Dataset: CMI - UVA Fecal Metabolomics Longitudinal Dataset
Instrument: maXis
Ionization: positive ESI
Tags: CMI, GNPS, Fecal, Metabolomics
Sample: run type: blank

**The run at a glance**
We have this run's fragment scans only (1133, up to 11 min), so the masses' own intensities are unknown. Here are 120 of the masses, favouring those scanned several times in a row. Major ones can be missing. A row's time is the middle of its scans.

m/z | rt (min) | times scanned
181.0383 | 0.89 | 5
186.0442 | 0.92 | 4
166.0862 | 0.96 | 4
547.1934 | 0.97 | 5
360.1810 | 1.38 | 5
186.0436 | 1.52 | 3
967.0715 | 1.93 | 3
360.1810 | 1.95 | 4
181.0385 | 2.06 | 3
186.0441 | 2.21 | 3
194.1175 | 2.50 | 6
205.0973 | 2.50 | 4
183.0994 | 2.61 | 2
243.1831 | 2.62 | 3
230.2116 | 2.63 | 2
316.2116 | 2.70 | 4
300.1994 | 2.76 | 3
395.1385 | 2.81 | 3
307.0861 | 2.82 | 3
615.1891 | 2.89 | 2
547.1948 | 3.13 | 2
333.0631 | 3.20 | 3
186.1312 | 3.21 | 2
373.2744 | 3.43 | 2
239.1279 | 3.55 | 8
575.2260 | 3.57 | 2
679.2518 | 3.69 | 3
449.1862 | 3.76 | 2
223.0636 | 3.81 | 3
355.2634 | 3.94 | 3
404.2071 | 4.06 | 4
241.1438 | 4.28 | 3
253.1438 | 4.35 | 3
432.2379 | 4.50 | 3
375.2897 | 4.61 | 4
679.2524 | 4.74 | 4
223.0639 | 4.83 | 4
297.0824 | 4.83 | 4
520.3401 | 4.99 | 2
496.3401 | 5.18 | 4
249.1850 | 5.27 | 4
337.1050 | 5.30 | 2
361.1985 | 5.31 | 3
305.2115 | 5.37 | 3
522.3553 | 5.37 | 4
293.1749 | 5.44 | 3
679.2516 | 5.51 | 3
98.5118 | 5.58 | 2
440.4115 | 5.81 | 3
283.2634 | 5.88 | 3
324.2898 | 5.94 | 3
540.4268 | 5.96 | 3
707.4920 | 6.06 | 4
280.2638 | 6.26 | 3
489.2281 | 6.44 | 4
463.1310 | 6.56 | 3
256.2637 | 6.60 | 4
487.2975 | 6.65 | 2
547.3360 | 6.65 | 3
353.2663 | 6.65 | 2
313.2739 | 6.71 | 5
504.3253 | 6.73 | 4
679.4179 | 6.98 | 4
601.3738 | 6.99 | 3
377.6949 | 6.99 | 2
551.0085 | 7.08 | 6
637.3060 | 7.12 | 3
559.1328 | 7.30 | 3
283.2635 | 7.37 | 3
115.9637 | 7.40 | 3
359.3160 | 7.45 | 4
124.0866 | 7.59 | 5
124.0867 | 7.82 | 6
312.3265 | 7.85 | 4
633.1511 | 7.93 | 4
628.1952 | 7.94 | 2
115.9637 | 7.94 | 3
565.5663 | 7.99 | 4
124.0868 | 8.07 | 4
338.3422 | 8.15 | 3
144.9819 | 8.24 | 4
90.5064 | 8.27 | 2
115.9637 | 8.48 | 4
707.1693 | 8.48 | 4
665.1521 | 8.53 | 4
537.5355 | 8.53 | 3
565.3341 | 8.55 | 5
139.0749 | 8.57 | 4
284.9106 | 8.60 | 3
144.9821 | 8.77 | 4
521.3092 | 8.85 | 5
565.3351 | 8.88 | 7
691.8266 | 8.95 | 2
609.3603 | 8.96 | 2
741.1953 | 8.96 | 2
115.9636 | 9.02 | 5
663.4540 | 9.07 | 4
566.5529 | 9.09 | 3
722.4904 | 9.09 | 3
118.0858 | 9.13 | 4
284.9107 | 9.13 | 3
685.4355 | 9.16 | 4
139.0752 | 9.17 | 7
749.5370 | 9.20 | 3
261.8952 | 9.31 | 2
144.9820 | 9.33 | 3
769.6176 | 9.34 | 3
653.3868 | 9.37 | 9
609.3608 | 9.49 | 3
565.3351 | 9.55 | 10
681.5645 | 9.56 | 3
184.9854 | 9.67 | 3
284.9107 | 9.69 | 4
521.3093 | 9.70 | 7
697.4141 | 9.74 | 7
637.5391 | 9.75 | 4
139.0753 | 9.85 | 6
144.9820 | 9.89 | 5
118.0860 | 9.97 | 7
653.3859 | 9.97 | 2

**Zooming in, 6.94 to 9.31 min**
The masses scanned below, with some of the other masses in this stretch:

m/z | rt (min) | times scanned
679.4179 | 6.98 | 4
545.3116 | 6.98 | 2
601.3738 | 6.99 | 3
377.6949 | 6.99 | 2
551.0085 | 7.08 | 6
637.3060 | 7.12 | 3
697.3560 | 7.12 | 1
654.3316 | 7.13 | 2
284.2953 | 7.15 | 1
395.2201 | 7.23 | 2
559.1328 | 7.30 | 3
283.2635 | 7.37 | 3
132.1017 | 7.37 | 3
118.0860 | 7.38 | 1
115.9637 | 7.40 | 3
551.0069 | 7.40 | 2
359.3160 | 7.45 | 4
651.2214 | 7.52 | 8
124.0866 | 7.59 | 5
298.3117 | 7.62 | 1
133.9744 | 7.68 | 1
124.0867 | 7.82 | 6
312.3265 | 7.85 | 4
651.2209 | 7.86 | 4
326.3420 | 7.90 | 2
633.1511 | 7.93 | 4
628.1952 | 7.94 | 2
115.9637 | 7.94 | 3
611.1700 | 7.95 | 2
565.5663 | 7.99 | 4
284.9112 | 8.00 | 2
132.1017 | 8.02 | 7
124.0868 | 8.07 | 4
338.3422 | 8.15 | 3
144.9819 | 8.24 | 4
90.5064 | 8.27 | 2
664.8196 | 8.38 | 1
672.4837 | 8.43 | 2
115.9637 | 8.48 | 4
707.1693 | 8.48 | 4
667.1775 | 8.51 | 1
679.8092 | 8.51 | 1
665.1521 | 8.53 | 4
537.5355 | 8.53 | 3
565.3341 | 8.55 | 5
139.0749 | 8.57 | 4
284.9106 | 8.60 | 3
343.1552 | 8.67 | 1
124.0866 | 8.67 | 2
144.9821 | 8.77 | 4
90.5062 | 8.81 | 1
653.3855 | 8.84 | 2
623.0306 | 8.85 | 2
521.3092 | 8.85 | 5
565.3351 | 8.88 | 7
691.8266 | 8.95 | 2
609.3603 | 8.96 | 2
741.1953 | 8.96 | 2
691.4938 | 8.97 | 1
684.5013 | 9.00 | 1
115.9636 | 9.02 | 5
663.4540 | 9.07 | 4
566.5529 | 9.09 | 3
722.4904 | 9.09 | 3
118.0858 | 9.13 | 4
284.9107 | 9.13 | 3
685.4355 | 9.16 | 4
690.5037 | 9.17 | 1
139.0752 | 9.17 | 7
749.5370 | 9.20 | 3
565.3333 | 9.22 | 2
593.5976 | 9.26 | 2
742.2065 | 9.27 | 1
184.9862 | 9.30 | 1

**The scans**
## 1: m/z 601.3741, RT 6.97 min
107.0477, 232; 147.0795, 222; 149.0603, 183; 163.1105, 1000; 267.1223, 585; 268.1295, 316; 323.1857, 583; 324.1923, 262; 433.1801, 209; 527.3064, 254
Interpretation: Tentative composition C35H53O8+. Confidence 0.58.
Peak assignments: 147.0795 C10H11O+; 149.0603 C9H9O2+; 267.1223 C14H19O5+; 268.1295 C14H20O5+•; 323.1857 C18H27O5+; 324.1923 C18H28O5+•

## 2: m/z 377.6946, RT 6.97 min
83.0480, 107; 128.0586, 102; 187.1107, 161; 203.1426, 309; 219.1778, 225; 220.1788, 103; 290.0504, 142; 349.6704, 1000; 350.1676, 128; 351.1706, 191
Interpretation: No formula scored well. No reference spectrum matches.

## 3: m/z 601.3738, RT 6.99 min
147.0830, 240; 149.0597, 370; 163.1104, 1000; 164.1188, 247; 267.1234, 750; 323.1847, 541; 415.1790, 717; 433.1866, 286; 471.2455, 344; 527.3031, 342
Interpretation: Tentative composition C35H53O8+. Confidence 0.73.
Peak assignments: 149.0597 C9H9O2+; 164.1188 C11H16O+•; 267.1234 C14H19O5+; 323.1847 C18H27O5+; 433.1866 C23H29O8+; 527.3031 C31H43O7+ (C4H10O lost)

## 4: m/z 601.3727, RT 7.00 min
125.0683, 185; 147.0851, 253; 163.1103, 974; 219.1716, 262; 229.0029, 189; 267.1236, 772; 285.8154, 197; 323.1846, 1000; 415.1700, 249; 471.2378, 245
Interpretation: Tentative composition C35H53O8+. This scan alone may not settle the call. Some main peaks are unassigned, so the spectrum may be mixed.

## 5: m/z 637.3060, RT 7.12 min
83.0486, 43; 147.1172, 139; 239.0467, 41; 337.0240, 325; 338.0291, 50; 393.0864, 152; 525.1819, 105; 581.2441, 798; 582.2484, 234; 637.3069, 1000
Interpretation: Tentative composition C33H51O8P2+. Confidence 0.58.
Ranked candidates for C33H50O8P2 [M+H]+: 47% CC(C)(C)c1ccc(OP2(=O)OCC3(CO2)COP(=O)(Oc2ccc(C(C)(C)C)cc2C(C)(C)C)OC3)c(C(C)(C)C)c1; 53% not listed
Peak assignments: 83.0486 C5H7O+; 147.1172 C11H15+; 239.0467 C11H12O4P+; 393.0864 C15H23O8P2+; 525.1819 C25H35O8P2+; 581.2441 C29H43O8P2+ (C4H8 lost); 637.3069 C33H51O8P2+ precursor

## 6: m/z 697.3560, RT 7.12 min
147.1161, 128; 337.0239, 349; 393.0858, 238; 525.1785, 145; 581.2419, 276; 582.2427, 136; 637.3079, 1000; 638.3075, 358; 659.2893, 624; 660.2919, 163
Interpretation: Small ions: 147.1161 C11H15+. No formula scored well. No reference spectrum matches.

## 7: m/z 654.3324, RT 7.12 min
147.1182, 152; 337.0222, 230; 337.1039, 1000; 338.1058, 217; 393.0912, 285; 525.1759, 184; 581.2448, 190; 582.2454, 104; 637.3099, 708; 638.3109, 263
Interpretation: Tentative composition C33H54NO8P2+.

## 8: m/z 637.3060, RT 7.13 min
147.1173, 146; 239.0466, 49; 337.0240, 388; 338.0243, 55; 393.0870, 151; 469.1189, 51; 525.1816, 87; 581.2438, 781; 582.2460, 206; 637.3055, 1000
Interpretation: Tentative composition C33H51O8P2+. Confidence 0.58.
Ranked candidates for C33H50O8P2 [M+H]+: 47% CC(C)(C)c1ccc(OP2(=O)OCC3(CO2)COP(=O)(Oc2ccc(C(C)(C)C)cc2C(C)(C)C)OC3)c(C(C)(C)C)c1; 53% not listed
Peak assignments: 147.1173 C11H15+; 239.0466 C11H12O4P+; 393.0870 C15H23O8P2+; 469.1189 C21H27O8P2+; 525.1816 C25H35O8P2+; 581.2438 C29H43O8P2+ (C4H8 lost); 637.3055 C33H51O8P2+ precursor

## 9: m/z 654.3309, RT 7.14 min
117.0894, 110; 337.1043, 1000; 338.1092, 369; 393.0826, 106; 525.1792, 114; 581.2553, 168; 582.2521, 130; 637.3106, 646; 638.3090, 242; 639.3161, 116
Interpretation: No formula scored well. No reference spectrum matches.

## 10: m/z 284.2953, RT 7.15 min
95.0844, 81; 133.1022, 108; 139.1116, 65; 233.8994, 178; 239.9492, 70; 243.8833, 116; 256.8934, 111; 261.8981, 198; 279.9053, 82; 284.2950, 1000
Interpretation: Tentative composition C18H38NO+.

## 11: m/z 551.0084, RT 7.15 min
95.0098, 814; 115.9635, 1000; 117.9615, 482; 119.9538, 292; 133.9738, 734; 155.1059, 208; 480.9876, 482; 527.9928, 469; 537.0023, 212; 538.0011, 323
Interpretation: No formula scored well. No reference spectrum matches.

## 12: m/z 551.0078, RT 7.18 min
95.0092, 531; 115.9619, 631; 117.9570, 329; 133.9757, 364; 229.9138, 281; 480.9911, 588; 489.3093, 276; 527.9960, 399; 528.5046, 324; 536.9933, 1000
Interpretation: No formula scored well. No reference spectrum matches.

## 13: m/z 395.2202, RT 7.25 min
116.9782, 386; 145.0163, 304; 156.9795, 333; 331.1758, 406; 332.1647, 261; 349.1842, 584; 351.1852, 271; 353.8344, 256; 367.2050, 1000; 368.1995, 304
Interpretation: No formula scored well. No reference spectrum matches.

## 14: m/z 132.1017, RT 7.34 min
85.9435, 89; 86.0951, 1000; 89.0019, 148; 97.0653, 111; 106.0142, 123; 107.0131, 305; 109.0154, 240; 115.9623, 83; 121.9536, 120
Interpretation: Composition C6H14NO2+; not identified further.

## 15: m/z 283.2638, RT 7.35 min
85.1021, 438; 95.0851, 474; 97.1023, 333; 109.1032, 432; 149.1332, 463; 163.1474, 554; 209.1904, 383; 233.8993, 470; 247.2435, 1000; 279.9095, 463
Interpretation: Composition C18H35O2+; not identified further. Some main peaks are unassigned, so the spectrum may be mixed.

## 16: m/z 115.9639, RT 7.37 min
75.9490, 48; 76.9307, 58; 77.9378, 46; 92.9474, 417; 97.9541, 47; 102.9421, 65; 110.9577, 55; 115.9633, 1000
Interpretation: Likely inorganic or metal-containing ion. Confidence 0.80.

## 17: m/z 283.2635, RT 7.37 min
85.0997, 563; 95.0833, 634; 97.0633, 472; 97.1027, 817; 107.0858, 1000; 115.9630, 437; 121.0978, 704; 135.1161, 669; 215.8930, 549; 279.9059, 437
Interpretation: Composition C18H35O2+; not identified further. Some main peaks are unassigned, so the spectrum may be mixed.

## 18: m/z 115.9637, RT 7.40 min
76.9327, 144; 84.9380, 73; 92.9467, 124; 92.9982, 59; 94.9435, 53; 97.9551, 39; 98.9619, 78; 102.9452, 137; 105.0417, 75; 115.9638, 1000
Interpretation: Likely inorganic or metal-containing ion. Confidence 0.80.

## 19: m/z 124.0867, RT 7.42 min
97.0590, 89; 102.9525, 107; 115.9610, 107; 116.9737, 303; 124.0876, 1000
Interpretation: Tentative composition C6H10N3+.

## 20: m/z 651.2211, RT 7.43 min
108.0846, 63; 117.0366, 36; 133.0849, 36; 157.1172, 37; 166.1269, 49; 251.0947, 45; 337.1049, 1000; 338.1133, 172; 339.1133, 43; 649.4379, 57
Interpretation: Tentative composition C36H36NaO10+. Confidence 0.60.

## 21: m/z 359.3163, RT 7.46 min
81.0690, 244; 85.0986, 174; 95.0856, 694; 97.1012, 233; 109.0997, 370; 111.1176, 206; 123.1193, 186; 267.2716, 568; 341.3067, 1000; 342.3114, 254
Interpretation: Likely the lipid MG 18:0 (C21H42O4, [M+H]+). Confidence 0.75.
Peak assignments: 81.0690 C6H9+; 95.0856 C7H11+; 97.1012 C7H13+; 111.1176 C8H15+; 341.3067 C21H41O3+ (H2O lost)

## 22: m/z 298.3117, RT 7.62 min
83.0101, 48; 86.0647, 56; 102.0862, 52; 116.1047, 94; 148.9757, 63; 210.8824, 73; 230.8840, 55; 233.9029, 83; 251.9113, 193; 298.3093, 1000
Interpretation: Tentative composition C19H40NO+. The call may need more than this one scan.

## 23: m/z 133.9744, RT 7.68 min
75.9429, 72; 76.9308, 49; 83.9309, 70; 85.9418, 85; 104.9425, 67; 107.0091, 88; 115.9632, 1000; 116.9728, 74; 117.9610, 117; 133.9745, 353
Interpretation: Likely inorganic or metal-containing ion. This scan alone may not settle the call. Confidence 0.69.

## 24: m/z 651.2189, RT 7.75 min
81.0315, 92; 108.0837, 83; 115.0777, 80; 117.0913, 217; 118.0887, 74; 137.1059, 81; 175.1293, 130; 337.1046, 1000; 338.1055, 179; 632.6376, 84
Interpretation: Composition C36H36NaO10+; not identified further. Confidence 0.96.
Peak assignments: 81.0315 C3H6NaO+; 117.0913 C6H13O2+; 337.1046 C18H18NaO5+

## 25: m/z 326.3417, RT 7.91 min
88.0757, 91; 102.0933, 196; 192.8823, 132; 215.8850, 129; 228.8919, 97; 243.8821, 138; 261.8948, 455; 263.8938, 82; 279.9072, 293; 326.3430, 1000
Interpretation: Small ions: 88.0757 C4H10NO+. No formula scored well. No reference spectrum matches.

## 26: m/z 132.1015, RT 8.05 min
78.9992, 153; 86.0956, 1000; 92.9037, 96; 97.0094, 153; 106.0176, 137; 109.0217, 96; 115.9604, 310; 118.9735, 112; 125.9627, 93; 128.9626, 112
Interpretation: Likely formula C6H13NO2 ([M+H]+, ion C6H14NO2+). Confidence 0.93. Class: Carboxylic acids and derivatives. This scan alone may not settle the call.
Ranked candidates for C6H13NO2 [M+H]+: 16% Leucine, CC(C)CC(N)C(=O)O; 4% Isoleucine, CCC(C)C(N)C(=O)O; 80% not listed
Peak assignments: 86.0956 C5H12N+ (CH2O2 lost)

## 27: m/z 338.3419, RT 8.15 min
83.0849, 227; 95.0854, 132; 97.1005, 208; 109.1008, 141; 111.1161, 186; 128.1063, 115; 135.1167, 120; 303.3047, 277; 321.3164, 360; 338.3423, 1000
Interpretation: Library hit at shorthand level: FA 22:1 amide | C22H43NO | [M+H]+. Double-bond position and branching are not determined. Compound class: fatty acid amide.
Peak assignments: 83.0849 C6H11+; 95.0854 C7H11+; 97.1005 C7H13+; 109.1008 C8H13+; 111.1161 C8H15+; 128.1063 C7H14NO+; 135.1167 C10H15+; 303.3047 C22H39+ (H2O + NH3 lost); 321.3164 C22H41O+ (NH3 lost); 338.3423 C22H44NO+ precursor

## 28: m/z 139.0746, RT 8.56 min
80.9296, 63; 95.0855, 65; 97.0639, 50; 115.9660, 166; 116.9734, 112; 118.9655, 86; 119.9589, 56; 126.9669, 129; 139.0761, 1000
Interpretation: Composition C8H11O2+; not identified further. This scan alone may not settle the call.

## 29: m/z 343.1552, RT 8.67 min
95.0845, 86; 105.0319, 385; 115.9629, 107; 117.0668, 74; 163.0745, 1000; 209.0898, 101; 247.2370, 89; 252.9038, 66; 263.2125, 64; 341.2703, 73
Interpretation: Likely Di(propylene glycol) dibenzoate, CC(COCC(C)OC(=O)c1ccccc1)OC(=O)c1ccccc1 or a close isomer (C20H22O5, [M+H]+). Confidence 0.75. Class: Benzene and substituted derivatives.
Ranked candidates for C20H22O5 [M+H]+: 43% Di(propylene glycol) dibenzoate, CC(COCC(C)OC(=O)c1ccccc1)OC(=O)c1ccccc1; 9% 2-(2-benzoyloxypropoxy)propyl benzoate, CC(COC(=O)c1ccccc1)OCC(C)OC(=O)c1ccccc1; 7% 3-(3-benzoyloxypropoxy)propyl benzoate, O=C(OCCCOCCCOC(=O)c1ccccc1)c1ccccc1; 41% not listed
Peak assignments: 95.0845 C7H11+; 163.0745 C10H11O2+

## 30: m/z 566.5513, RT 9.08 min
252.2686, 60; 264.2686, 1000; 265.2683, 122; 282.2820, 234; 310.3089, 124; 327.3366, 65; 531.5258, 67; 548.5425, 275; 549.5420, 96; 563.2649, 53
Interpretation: Likely formula C36H71NO3 ([M+H]+, ion C36H72NO3+). This scan alone may not settle the call. Confidence 0.93.
Peak assignments: 252.2686 C17H34N+; 264.2686 C18H34N+; 310.3089 C20H40NO+; 548.5425 C36H70NO2+ (H2O lost)

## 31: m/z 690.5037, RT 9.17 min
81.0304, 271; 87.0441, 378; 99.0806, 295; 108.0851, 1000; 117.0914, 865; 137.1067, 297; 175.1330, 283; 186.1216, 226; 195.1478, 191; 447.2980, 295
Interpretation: Small ions: 137.1067 C8H13N2+, 117.0914 C6H13O2+, 87.0441 C4H7O2+. No formula scored well. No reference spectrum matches.

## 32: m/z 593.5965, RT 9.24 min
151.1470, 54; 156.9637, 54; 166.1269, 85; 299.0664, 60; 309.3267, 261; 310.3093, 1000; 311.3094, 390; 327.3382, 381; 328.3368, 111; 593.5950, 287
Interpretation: [M+H]+ of C38H76N2O2; a weak lead is CCCCCCCCCCCCCCCCCC(=O)NCCNC(=O)CCCCCCCCCCCCCCCCC or something close to it. This scan alone may not settle the call. Confidence 0.62.
Peak assignments: 309.3267 C20H41N2+; 310.3093 C20H40NO+; 327.3382 C20H43N2O+; 593.5950 C38H77N2O2+ precursor

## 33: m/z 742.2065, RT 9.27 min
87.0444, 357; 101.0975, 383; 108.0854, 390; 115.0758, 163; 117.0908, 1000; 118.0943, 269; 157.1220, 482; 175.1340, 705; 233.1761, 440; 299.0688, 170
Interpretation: Small ions: 115.0758 C6H11O2+, 87.0444 C4H7O2+. No formula scored well. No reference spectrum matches.

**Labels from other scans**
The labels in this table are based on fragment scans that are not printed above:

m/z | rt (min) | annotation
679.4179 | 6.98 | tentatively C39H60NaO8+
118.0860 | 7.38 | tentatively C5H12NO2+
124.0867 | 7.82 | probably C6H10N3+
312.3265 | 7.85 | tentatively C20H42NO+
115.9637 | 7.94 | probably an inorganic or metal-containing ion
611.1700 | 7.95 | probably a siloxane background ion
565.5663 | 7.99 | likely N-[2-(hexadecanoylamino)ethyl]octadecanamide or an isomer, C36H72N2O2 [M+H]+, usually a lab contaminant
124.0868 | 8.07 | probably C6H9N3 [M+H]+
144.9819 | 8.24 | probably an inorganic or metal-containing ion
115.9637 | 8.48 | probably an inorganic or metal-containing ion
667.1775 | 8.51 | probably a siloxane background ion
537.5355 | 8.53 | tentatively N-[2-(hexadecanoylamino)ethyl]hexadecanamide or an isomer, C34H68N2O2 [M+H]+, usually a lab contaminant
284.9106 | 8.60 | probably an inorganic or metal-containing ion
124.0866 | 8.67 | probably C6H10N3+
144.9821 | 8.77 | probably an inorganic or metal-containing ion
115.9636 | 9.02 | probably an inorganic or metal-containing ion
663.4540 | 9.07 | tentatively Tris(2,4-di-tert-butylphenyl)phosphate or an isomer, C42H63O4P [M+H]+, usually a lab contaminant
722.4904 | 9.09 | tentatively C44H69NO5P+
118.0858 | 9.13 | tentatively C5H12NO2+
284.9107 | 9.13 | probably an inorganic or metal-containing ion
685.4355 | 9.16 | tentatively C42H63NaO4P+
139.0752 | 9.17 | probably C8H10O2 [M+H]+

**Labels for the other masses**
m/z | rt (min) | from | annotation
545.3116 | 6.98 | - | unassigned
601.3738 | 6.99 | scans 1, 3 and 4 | tentatively C35H53O8+
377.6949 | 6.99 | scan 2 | unassigned
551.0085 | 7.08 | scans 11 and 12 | unassigned
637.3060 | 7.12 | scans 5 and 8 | tentatively C33H51O8P2+
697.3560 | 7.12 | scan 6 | unassigned
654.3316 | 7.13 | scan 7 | tentatively C33H54NO8P2+
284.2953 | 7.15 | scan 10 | tentatively C18H38NO+
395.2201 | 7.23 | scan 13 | unassigned
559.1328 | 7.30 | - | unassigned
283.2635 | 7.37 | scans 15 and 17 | probably C18H35O2+ (the spectrum may be mixed)
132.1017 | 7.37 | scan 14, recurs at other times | probably C6H14NO2+ (perhaps background, or a peak's tail)
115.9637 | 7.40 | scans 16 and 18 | probably an inorganic or metal-containing ion
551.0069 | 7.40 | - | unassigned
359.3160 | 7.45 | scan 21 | likely MG 18:0, C21H42O4 [M+H]+
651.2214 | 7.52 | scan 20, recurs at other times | tentatively C36H36NaO10+ (perhaps background, or a peak's tail)
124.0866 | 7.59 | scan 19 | tentatively C6H10N3+
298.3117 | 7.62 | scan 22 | tentatively C19H40NO+
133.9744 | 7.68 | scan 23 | probably an inorganic or metal-containing ion
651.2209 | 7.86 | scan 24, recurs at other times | C36H36NaO10+ (perhaps background, or a peak's tail)
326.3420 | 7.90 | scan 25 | unassigned
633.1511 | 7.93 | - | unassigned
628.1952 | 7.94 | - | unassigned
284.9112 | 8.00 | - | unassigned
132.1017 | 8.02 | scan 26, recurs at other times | probably C6H13NO2 [M+H]+ (perhaps background, or a peak's tail)
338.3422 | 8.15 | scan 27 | putatively FA 22:1 amide, C22H43NO [M+H]+, usually a lab contaminant
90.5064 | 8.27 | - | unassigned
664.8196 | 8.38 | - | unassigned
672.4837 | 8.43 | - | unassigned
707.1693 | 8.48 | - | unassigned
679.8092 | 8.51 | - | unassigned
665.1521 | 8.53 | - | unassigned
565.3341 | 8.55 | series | likely an ethoxylated polymer, one of a series 44.026 Da apart in neutral mass
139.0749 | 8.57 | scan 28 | probably C8H11O2+
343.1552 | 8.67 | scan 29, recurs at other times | likely Di(propylene glycol) dibenzoate or an isomer, C20H22O5 [M+H]+, usually a lab contaminant (perhaps background, or a peak's tail)
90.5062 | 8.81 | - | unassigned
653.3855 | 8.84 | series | likely an ethoxylated polymer, one of a series 44.026 Da apart in neutral mass
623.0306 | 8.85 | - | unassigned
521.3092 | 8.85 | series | likely an ethoxylated polymer, one of a series 44.026 Da apart in neutral mass
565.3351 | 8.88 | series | likely an ethoxylated polymer, one of a series 44.026 Da apart in neutral mass
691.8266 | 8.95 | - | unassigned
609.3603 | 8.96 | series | likely an ethoxylated polymer, one of a series 44.026 Da apart in neutral mass
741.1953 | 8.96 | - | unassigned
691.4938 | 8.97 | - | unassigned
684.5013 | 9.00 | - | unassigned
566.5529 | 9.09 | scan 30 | probably C36H71NO3 [M+H]+
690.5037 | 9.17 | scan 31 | unassigned
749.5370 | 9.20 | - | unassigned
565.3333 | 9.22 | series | likely an ethoxylated polymer, one of a series 44.026 Da apart in neutral mass
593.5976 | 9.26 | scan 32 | tentatively CCCCCCCCCCCCCCCCCC(=O)NCCNC(=O)CCCCCCCCCCCCCCCCC or an isomer, C38H76N2O2 [M+H]+, usually a lab contaminant
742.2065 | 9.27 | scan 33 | unassigned
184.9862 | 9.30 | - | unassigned